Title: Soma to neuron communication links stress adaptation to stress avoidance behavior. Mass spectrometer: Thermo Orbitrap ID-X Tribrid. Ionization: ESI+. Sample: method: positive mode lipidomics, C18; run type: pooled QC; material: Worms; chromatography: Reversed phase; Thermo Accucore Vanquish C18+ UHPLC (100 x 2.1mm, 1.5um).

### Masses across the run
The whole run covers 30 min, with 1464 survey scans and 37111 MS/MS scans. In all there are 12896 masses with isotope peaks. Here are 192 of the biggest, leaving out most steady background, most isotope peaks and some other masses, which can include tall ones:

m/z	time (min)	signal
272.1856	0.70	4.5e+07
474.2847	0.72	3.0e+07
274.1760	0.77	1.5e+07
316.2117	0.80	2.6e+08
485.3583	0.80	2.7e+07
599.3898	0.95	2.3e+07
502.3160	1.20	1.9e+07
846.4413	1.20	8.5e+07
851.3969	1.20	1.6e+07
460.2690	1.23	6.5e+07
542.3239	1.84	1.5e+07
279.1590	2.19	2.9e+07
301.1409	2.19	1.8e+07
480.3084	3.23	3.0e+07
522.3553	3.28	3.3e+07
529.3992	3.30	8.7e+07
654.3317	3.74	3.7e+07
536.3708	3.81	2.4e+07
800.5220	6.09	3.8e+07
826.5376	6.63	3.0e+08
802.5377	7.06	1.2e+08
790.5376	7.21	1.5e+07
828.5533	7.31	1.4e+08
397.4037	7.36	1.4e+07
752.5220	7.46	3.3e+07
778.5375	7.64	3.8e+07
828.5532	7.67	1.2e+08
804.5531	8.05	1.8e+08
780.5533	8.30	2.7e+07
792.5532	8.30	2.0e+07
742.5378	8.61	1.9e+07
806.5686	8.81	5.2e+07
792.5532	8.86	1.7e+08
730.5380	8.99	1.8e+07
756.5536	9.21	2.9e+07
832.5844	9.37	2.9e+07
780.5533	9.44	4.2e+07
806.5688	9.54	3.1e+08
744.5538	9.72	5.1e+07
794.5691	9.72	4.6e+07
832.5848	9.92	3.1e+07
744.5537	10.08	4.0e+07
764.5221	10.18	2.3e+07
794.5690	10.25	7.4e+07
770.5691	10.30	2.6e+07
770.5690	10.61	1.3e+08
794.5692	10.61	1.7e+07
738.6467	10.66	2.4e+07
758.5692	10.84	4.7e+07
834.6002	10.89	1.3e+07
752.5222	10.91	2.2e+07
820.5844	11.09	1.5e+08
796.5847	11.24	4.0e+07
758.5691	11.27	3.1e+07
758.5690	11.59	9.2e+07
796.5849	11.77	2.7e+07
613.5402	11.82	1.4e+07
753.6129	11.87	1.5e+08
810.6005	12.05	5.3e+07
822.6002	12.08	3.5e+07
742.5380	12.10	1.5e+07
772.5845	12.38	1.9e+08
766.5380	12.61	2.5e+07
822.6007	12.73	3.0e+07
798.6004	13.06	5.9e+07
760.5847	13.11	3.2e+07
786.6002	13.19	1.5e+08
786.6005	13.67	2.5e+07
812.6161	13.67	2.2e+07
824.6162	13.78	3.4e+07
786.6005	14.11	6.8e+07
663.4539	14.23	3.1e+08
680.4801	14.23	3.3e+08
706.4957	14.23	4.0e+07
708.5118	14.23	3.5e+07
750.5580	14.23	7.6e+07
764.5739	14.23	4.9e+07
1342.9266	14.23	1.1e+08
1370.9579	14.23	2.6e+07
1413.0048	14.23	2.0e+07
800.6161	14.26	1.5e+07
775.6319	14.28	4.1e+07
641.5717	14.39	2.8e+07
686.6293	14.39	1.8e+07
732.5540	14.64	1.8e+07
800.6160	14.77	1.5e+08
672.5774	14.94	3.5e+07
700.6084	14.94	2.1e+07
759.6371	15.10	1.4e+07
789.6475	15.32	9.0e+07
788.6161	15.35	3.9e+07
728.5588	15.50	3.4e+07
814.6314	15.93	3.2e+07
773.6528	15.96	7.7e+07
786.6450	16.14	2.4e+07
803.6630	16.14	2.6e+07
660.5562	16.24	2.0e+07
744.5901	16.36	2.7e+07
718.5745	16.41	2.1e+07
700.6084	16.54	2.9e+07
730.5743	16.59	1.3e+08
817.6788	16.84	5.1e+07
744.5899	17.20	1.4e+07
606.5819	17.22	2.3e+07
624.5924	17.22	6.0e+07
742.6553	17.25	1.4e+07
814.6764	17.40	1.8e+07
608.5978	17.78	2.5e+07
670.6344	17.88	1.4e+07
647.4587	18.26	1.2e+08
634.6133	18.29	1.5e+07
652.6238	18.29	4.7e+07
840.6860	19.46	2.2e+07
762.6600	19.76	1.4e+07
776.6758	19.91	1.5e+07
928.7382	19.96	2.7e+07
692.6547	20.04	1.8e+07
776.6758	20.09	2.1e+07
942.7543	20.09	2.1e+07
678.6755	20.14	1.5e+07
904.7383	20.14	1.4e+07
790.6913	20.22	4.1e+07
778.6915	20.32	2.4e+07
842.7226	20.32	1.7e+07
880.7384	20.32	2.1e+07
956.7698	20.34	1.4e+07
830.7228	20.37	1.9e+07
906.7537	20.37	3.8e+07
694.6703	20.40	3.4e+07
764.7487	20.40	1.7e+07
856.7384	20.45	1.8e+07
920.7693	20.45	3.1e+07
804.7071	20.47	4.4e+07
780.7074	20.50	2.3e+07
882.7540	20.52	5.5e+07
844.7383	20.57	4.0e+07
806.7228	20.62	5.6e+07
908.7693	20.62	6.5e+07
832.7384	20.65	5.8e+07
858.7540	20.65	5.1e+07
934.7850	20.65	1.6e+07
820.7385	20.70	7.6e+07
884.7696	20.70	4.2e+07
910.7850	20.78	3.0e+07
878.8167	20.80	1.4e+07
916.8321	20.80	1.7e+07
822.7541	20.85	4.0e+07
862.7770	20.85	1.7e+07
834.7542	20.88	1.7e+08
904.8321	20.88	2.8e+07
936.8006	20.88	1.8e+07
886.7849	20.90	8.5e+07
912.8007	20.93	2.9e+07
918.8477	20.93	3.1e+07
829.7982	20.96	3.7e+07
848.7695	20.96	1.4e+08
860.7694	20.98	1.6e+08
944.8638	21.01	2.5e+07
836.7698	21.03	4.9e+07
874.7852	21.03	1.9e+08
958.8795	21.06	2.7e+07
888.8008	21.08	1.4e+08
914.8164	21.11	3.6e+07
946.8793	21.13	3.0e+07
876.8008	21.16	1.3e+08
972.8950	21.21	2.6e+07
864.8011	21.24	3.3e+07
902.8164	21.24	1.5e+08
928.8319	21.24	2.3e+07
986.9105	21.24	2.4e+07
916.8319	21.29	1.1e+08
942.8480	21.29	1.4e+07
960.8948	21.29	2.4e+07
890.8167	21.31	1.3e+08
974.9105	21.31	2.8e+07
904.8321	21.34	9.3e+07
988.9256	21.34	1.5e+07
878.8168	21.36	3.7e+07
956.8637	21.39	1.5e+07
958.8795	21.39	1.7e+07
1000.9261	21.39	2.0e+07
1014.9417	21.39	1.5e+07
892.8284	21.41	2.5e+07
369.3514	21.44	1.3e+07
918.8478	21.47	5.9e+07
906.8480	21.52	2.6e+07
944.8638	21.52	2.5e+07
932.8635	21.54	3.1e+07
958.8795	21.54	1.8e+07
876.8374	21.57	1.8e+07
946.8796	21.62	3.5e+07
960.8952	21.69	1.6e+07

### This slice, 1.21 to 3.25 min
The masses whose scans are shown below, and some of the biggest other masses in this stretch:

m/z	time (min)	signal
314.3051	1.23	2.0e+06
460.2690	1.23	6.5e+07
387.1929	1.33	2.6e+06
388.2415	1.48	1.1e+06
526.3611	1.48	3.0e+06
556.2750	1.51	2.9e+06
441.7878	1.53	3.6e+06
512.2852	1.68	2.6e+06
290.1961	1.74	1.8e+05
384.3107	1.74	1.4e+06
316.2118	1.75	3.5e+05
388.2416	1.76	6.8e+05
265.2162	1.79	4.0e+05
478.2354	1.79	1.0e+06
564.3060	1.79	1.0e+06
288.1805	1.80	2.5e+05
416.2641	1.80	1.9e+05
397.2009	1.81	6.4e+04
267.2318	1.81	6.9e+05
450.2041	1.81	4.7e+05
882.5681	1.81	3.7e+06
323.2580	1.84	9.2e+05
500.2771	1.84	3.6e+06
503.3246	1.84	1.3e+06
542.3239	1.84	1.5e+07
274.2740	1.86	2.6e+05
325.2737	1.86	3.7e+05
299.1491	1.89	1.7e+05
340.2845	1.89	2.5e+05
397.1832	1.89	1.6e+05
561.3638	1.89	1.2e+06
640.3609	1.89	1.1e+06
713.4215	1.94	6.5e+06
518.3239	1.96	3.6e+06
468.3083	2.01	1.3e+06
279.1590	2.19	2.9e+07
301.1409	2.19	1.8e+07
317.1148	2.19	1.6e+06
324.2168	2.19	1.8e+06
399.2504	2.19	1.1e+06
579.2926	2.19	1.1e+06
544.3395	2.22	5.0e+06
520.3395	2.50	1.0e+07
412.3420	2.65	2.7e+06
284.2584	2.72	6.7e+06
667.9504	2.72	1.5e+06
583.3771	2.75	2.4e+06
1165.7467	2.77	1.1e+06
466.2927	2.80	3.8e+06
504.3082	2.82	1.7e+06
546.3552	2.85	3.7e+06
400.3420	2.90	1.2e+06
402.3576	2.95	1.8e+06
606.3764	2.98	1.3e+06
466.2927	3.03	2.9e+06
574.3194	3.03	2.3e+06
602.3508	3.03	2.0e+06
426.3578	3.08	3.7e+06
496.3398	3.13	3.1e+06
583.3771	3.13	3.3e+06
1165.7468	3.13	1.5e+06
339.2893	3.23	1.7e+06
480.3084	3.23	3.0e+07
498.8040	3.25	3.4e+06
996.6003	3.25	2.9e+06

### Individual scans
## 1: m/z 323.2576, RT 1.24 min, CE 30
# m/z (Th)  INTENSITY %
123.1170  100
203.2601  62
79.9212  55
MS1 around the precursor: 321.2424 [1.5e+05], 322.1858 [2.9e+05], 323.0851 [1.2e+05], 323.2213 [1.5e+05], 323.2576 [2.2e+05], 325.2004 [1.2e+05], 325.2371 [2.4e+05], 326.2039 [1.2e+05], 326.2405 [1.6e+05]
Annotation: Composition C20H35O3+; not identified further. A better scan would help confirm this. The spectrum may be mixed.

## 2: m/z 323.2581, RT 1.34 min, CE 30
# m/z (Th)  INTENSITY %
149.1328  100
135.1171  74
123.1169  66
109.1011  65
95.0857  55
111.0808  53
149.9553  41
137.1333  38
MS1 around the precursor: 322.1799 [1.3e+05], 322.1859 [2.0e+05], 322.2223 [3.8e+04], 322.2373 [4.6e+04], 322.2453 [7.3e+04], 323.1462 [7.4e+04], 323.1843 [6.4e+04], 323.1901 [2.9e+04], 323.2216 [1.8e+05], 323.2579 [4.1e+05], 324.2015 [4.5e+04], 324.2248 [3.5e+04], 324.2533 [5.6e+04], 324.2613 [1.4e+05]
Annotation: Composition C20H35O3+; not identified further.
Peaks: m/z 95.0857 C7H11+ | m/z 109.1011 C8H13+ | m/z 111.0808 C7H11O+ | m/z 123.1169 C9H15+ | m/z 135.1171 C10H15+ | m/z 149.1328 C11H17+

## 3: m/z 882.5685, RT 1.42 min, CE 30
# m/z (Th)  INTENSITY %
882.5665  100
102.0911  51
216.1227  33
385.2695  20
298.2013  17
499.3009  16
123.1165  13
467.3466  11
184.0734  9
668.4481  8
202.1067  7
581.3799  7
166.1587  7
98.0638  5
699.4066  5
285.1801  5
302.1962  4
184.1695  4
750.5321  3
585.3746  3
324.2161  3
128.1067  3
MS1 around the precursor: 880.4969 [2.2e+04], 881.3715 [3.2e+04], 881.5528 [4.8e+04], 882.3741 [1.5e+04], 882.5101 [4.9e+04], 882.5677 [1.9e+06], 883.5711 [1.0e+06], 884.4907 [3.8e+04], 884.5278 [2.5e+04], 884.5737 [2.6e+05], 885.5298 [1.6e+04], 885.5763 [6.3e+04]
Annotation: Low-mass fragments fit 166.1587 C11H20N+, 128.1067 C7H14NO+, 123.1165 C9H15+, 102.0911 C5H12NO+.

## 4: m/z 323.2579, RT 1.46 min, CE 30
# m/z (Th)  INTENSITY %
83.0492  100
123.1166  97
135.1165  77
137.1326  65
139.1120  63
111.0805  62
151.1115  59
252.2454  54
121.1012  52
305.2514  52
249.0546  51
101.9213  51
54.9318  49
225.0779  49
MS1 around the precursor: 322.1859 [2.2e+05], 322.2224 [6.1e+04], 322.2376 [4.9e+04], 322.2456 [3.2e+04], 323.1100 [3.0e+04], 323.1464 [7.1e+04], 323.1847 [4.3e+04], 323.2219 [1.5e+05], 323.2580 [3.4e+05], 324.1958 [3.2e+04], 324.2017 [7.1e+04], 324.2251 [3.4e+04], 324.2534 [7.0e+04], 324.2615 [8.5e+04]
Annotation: Composition C20H35O3+; not identified further.
Peaks: m/z 83.0492 C5H7O+ | m/z 111.0805 C7H11O+ | m/z 121.1012 C9H13+ | m/z 123.1166 C9H15+ | m/z 135.1165 C10H15+ | m/z 137.1326 C10H17+ | m/z 139.1120 C9H15O+ | m/z 151.1115 C10H15O+

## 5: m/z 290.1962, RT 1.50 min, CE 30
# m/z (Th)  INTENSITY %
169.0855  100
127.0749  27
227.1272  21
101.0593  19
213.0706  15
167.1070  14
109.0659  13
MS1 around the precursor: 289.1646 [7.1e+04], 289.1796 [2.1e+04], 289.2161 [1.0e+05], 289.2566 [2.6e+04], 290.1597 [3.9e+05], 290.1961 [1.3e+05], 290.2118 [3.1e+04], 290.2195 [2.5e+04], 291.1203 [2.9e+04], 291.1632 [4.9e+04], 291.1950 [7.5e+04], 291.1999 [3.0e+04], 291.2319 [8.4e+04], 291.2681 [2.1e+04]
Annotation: Best ion formula, uncertain: C14H28NO5+. A better scan would help confirm this. Some main peaks are unassigned, so the spectrum may be mixed. The spectrum may be mixed.

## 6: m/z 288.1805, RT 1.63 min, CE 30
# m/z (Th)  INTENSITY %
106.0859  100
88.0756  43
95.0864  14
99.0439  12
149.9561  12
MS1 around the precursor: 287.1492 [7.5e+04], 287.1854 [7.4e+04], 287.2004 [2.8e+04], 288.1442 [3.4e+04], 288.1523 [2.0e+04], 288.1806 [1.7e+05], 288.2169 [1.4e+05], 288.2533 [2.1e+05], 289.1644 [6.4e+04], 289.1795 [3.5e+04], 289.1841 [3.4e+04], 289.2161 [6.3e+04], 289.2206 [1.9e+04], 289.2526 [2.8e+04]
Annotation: Composition C14H26NO5+; not identified further.
Peaks: m/z 88.0756 C4H10NO+ | m/z 99.0439 C5H7O2+ | m/z 106.0859 C4H12NO2+
Chance of each structure for C14H25NO5 [M+H]+: O=C(CC1(C(=O)O)CCCCCC1)N(CCO)CCO: 0.04 | COCC(CO)NC(=O)CC1(CC(=O)O)CCCCC1: 0.04 | CC(CO)(CO)NC(=O)CC1(CC(=O)O)CCCCC1: 0.03 | CC(O)(CO)CNC(=O)CC1(C(=O)O)CCCCCC1: 0.03 | other: 0.86

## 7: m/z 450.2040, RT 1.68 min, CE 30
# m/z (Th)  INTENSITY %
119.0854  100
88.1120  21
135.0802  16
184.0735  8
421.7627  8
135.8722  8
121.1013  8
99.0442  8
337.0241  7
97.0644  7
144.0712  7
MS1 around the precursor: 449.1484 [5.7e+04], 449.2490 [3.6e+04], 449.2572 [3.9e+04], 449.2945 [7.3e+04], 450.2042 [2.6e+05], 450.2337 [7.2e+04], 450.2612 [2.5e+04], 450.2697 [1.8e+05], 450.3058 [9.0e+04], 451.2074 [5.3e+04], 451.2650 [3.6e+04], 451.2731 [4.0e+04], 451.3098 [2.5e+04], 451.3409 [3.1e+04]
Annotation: Low-mass fragments fit 135.0802 C9H11O+, 121.1013 C9H13+, 119.0854 C9H11+, 99.0442 C5H7O2+, 97.0644 C6H9O+, 88.1120 C5H14N+. Candidate ion formulas, none certain: C24H33ClNO5+, score 0.31; C28H29NNaO3+, score 0.08. The spectrum may be mixed.

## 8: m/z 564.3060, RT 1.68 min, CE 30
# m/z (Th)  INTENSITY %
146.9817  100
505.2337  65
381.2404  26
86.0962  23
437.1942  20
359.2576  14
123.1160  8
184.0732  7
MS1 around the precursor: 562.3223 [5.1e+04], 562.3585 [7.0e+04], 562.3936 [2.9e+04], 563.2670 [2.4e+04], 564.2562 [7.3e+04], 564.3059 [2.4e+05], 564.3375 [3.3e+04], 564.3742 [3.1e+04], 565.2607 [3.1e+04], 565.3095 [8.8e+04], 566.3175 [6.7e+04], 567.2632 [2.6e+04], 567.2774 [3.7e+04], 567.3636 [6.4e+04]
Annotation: A weak lead: LPC 20:5, C28H48NO7P, [M+Na]+.
Peaks: m/z 86.0962 C5H12N+ | m/z 123.1160 C9H15+ | m/z 146.9817 C2H5NaO4P+ | m/z 359.2576 C23H35O3+ | m/z 437.1942 C20H33NNaO6P+•

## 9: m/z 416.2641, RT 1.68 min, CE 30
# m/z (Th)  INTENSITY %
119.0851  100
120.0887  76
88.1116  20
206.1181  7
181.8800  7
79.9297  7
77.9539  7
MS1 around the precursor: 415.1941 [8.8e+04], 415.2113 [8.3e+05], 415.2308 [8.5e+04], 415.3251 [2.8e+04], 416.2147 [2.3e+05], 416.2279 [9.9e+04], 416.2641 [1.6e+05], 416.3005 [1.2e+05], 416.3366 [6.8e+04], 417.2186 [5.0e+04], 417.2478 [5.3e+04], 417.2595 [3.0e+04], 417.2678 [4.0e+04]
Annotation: Low-mass fragments fit 119.0851 C9H11+, 88.1116 C5H14N+. The spectrum may be mixed.

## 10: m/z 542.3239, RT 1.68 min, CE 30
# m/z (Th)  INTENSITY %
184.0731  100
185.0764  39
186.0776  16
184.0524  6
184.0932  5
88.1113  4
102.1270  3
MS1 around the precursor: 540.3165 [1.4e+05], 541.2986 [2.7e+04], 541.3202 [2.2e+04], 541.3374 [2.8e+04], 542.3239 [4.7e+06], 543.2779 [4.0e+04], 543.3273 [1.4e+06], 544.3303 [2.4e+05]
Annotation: Comes out with scan 8, and the two masses fit one molecule, C28H48NO7P, as [M+Na]+ there and [M+H]+ here. Probably LPC 20:5, C28H48NO7P, as [M+H]+.
Peaks: m/z 88.1113 C5H14N+ | m/z 184.0731 C5H15NO4P+

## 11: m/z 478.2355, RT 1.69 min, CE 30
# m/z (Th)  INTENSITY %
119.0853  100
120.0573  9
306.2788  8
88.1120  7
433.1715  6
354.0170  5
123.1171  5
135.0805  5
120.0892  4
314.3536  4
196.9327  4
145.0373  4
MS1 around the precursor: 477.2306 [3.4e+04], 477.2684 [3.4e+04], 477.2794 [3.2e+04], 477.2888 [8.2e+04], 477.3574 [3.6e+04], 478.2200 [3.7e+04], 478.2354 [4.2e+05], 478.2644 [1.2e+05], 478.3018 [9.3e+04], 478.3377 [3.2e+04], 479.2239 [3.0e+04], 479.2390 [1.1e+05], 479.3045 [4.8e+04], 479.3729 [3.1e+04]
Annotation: Low-mass fragments fit 123.1171 C9H15+, 119.0853 C9H11+, 88.1120 C5H14N+. Candidate ion formulas, none certain: C26H37ClNO5+, score 0.26.

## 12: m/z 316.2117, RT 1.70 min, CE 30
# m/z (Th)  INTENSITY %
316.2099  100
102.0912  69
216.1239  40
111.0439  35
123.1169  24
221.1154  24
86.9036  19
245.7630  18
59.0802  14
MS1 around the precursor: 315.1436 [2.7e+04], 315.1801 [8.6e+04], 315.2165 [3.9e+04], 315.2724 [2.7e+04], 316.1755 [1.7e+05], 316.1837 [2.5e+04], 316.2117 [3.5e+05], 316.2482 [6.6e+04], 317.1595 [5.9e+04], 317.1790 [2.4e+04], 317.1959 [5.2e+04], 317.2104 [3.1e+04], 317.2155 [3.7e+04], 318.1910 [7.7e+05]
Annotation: Composition C16H30NO5+; not identified further. A better scan would help confirm this.
Peaks: m/z 102.0912 C5H12NO+ | m/z 111.0439 C6H7O2+ | m/z 123.1169 C9H15+ | m/z 316.2099 precursor
Chance of each structure for C16H29NO5 [M+H]+: COC(=O)CCC(=O)OCCN1C(C)(C)CC(O)CC1(C)C: 0.31 | other: 0.69

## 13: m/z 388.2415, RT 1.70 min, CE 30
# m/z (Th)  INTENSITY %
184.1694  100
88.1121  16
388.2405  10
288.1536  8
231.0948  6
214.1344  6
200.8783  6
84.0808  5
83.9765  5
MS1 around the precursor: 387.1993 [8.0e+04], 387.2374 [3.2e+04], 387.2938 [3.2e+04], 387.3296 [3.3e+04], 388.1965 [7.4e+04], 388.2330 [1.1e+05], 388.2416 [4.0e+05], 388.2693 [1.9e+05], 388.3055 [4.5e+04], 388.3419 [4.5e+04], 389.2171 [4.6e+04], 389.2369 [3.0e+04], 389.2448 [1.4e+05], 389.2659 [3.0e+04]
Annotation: Candidate ion formulas, none certain: C22H34N3OS+, score 0.88. Top candidate: [M+H]+ of C22H33N3OS. Assuming C22H34N3OS+: fragments: 231.0948 C13H15N2S+, 214.1344 C13H16N3+, 184.1694 C11H22NO+, 88.1121 C5H14N+, 84.0808 C5H10N+. The spectrum may be mixed.

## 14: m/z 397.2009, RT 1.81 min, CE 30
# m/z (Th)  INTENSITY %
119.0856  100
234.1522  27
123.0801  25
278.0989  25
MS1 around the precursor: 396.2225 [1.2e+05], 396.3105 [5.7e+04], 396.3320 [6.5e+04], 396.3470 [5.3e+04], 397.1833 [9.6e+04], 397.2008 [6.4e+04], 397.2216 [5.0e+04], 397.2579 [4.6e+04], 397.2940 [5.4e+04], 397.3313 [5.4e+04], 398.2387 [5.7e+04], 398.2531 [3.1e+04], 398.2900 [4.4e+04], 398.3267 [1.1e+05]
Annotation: Best ion formula, uncertain: C24H29O5+. The spectrum may be mixed.
Peaks: m/z 119.0856 C9H11+ | m/z 123.0801 C8H11O+

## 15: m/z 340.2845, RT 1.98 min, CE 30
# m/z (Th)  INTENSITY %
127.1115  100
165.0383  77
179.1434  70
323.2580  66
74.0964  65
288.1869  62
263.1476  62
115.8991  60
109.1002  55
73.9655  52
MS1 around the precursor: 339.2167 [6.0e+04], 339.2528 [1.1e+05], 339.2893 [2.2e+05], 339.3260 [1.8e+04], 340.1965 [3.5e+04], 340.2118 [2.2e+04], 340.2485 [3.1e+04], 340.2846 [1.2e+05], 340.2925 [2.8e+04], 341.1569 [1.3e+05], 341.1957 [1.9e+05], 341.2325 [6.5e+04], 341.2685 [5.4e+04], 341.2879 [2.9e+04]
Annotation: Composition C20H38NO3+; not identified further.
Peaks: m/z 74.0964 C4H12N+ | m/z 109.1002 C8H13+ | m/z 127.1115 C8H15O+ | m/z 179.1434 C12H19O+ | m/z 323.2580 C20H35O3+ (NH3 lost)

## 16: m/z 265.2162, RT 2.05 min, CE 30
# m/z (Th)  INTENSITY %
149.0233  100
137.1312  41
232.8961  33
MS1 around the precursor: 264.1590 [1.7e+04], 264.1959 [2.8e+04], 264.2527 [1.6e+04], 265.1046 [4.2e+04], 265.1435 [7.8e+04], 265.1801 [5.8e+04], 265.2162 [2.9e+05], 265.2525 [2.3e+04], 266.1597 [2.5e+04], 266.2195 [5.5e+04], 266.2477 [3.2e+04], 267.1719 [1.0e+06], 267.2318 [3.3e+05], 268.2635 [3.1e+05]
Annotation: Best ion formula, uncertain: C17H29O2+. A better scan would help confirm this. Some main peaks are unassigned, so the spectrum may be mixed.

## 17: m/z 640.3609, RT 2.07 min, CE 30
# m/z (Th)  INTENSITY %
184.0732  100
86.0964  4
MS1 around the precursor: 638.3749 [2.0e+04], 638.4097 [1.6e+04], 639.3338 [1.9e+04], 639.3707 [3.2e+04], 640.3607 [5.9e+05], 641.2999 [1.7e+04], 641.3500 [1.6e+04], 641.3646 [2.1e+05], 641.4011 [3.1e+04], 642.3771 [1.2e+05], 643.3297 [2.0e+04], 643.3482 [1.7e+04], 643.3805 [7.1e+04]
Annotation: Best ion formula, uncertain: C33H55NO9P+.
Peaks: m/z 86.0964 C5H12N+ | m/z 184.0732 C5H15NO4P+

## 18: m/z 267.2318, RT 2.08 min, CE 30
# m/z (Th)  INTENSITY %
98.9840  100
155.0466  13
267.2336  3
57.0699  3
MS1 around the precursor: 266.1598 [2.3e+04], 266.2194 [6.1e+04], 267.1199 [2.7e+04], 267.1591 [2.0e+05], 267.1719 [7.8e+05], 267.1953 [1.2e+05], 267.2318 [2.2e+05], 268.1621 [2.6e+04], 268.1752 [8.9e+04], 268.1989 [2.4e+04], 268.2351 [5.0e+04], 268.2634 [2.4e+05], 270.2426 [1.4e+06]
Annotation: Best ion formula, uncertain: C17H31O2+. A better scan would help confirm this. Some main peaks are unassigned, so the spectrum may be mixed. The spectrum may be mixed.

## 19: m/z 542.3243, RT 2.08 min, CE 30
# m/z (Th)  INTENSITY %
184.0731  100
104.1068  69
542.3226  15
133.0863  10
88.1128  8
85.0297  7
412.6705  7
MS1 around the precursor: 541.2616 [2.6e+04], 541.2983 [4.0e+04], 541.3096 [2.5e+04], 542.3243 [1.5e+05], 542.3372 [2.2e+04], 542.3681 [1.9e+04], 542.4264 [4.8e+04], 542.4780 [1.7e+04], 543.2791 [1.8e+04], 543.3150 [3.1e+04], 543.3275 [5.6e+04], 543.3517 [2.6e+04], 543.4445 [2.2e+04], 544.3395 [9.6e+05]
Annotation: This mass peaks at the same time as that of scan 8, and together they fit one molecule, C28H48NO7P, as [M+Na]+ there and [M+H]+ here. [M+H]+ of LPC 20:5, C28H48NO7P (rule-based lipid annotation).
Peaks: m/z 88.1128 C5H14N+ | m/z 104.1068 C5H14NO+ | m/z 184.0731 C5H15NO4P+ | m/z 542.3226 precursor

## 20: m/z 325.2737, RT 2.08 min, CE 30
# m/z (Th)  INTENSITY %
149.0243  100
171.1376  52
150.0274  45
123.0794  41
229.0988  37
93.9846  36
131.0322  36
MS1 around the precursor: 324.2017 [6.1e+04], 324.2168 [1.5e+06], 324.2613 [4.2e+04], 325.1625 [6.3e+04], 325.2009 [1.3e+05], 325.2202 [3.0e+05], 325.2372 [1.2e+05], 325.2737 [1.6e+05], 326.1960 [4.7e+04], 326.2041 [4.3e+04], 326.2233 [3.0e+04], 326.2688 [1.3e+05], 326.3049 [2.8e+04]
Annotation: Best ion formula, uncertain: C20H37O3+. A better scan would help confirm this. The spectrum may be mixed.

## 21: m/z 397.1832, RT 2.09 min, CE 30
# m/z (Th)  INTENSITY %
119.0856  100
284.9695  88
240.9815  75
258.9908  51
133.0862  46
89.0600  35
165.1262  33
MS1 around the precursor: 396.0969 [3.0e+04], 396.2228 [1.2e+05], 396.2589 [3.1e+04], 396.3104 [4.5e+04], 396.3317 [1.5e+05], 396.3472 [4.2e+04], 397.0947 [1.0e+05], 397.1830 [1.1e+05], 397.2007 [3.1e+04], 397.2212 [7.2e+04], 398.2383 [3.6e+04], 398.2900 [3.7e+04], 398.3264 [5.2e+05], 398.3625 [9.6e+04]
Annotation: Best ion formula, uncertain: C18H30NaO8+. This ion alone may not settle the call. Some main peaks are unassigned, so the spectrum may be mixed. The spectrum may be mixed.

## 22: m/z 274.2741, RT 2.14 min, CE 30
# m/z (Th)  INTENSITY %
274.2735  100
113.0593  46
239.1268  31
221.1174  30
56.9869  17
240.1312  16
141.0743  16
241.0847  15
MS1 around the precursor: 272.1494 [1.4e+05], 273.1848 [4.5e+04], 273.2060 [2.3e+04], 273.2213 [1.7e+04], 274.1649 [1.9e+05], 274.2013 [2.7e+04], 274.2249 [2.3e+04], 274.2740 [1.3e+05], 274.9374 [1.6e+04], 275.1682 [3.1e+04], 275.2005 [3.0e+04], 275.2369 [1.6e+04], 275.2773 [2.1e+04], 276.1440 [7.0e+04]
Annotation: Best ion formula, uncertain: C16H36NO2+. The spectrum may be mixed.

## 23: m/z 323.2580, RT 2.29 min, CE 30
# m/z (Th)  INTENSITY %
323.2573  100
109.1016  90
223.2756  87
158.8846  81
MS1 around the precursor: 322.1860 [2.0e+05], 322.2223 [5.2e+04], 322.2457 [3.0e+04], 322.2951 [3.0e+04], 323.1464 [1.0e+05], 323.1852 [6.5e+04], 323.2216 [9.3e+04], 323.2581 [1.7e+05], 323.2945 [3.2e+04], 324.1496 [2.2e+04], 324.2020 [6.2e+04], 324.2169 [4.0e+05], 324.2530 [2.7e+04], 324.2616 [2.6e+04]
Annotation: Best ion formula, uncertain: C20H35O3+. The spectrum may be mixed.

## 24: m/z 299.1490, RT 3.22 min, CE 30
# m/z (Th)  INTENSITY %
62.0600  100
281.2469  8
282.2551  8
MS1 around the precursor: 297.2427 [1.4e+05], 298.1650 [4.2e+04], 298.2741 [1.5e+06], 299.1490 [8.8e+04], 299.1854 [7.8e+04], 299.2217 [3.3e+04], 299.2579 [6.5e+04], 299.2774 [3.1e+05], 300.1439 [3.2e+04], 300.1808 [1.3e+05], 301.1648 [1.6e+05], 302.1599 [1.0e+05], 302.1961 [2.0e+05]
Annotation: Best ion formula, uncertain: C15H23O6+. This ion alone may not settle the call. Some main peaks are unassigned, so the spectrum may be mixed. The spectrum may be mixed.

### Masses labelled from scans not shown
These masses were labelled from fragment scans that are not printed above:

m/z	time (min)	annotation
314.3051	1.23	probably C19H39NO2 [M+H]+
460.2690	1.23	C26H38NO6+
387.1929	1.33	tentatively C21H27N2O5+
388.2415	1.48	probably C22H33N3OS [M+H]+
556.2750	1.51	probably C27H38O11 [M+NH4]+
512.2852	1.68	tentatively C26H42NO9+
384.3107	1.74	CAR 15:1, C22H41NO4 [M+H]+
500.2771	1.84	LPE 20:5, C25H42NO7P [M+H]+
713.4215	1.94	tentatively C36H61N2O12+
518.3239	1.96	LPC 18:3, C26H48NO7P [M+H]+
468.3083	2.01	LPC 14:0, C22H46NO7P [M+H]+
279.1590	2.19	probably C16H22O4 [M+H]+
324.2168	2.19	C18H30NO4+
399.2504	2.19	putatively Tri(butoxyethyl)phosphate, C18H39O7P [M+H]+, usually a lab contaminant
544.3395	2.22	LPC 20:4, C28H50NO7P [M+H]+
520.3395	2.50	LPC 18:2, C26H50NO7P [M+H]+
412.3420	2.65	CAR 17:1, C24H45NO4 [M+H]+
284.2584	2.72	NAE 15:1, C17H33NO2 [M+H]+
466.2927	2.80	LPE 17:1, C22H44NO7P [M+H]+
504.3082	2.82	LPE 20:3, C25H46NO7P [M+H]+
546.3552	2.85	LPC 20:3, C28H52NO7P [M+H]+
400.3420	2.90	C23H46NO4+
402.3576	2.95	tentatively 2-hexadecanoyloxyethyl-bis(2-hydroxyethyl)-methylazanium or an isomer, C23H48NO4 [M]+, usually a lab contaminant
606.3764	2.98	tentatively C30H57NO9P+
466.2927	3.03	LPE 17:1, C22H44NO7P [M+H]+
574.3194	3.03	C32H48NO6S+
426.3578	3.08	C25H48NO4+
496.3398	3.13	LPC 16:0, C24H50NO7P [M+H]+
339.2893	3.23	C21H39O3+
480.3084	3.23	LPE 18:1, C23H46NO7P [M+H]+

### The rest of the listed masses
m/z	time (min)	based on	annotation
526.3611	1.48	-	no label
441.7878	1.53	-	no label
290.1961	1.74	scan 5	tentatively C14H28NO5+ (the spectrum may be mixed)
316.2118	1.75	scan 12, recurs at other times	probably C16H30NO5+ (perhaps background, or a peak's tail)
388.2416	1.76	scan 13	no label
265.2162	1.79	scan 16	tentatively C17H29O2+ (the spectrum may be mixed)
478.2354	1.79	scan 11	no label
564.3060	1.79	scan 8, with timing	probably [M+Na]+ of the molecule that gives 542.3239 (likely LPC 20:5)
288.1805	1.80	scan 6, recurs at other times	C14H26NO5+ (perhaps background, or a peak's tail)
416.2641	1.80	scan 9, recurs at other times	no label (perhaps background, or a peak's tail)
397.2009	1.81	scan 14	tentatively C24H29O5+ (the spectrum may be mixed)
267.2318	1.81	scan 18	tentatively C17H31O2+ (the spectrum may be mixed)
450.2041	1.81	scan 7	no label
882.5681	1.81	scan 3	no label
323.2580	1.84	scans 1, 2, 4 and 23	probably C20H35O3+ (the spectrum may be mixed)
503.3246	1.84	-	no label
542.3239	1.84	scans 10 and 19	likely LPC 20:5, C28H48NO7P [M+H]+
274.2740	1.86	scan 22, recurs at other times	tentatively C16H36NO2+ (the spectrum may be mixed) (perhaps background, or a peak's tail)
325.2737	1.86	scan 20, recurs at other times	tentatively C20H37O3+ (the spectrum may be mixed) (perhaps background, or a peak's tail)
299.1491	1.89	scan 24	tentatively C15H23O6+ (the spectrum may be mixed)
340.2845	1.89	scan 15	C20H38NO3+
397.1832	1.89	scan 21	tentatively C18H30NaO8+ (the spectrum may be mixed)
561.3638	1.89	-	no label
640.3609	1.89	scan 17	tentatively C33H55NO9P+
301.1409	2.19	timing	probably [M+Na]+ of the molecule that gives 279.1590 (C16H22O4)
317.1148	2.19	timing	probably [M+K]+ of the molecule that gives 279.1590 (C16H22O4)
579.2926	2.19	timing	probably [2M+Na]+ of the molecule that gives 279.1590 (C16H22O4)
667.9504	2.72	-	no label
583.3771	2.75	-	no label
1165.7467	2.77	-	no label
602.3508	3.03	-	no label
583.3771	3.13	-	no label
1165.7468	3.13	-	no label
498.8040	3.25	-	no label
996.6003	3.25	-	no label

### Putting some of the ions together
- At 1.84 min, 2 masses probably come from one molecule, likely LPC 20:5 (C28H48NO7P): 542.3239 [M+H]+ and 564.3060 [M+Na]+.
- At 2.19 min, 4 masses probably come from one molecule, C16H22O4: 279.1590 [M+H]+, 301.1409 [M+Na]+, 317.1148 [M+K]+ and 579.2926 [2M+Na]+.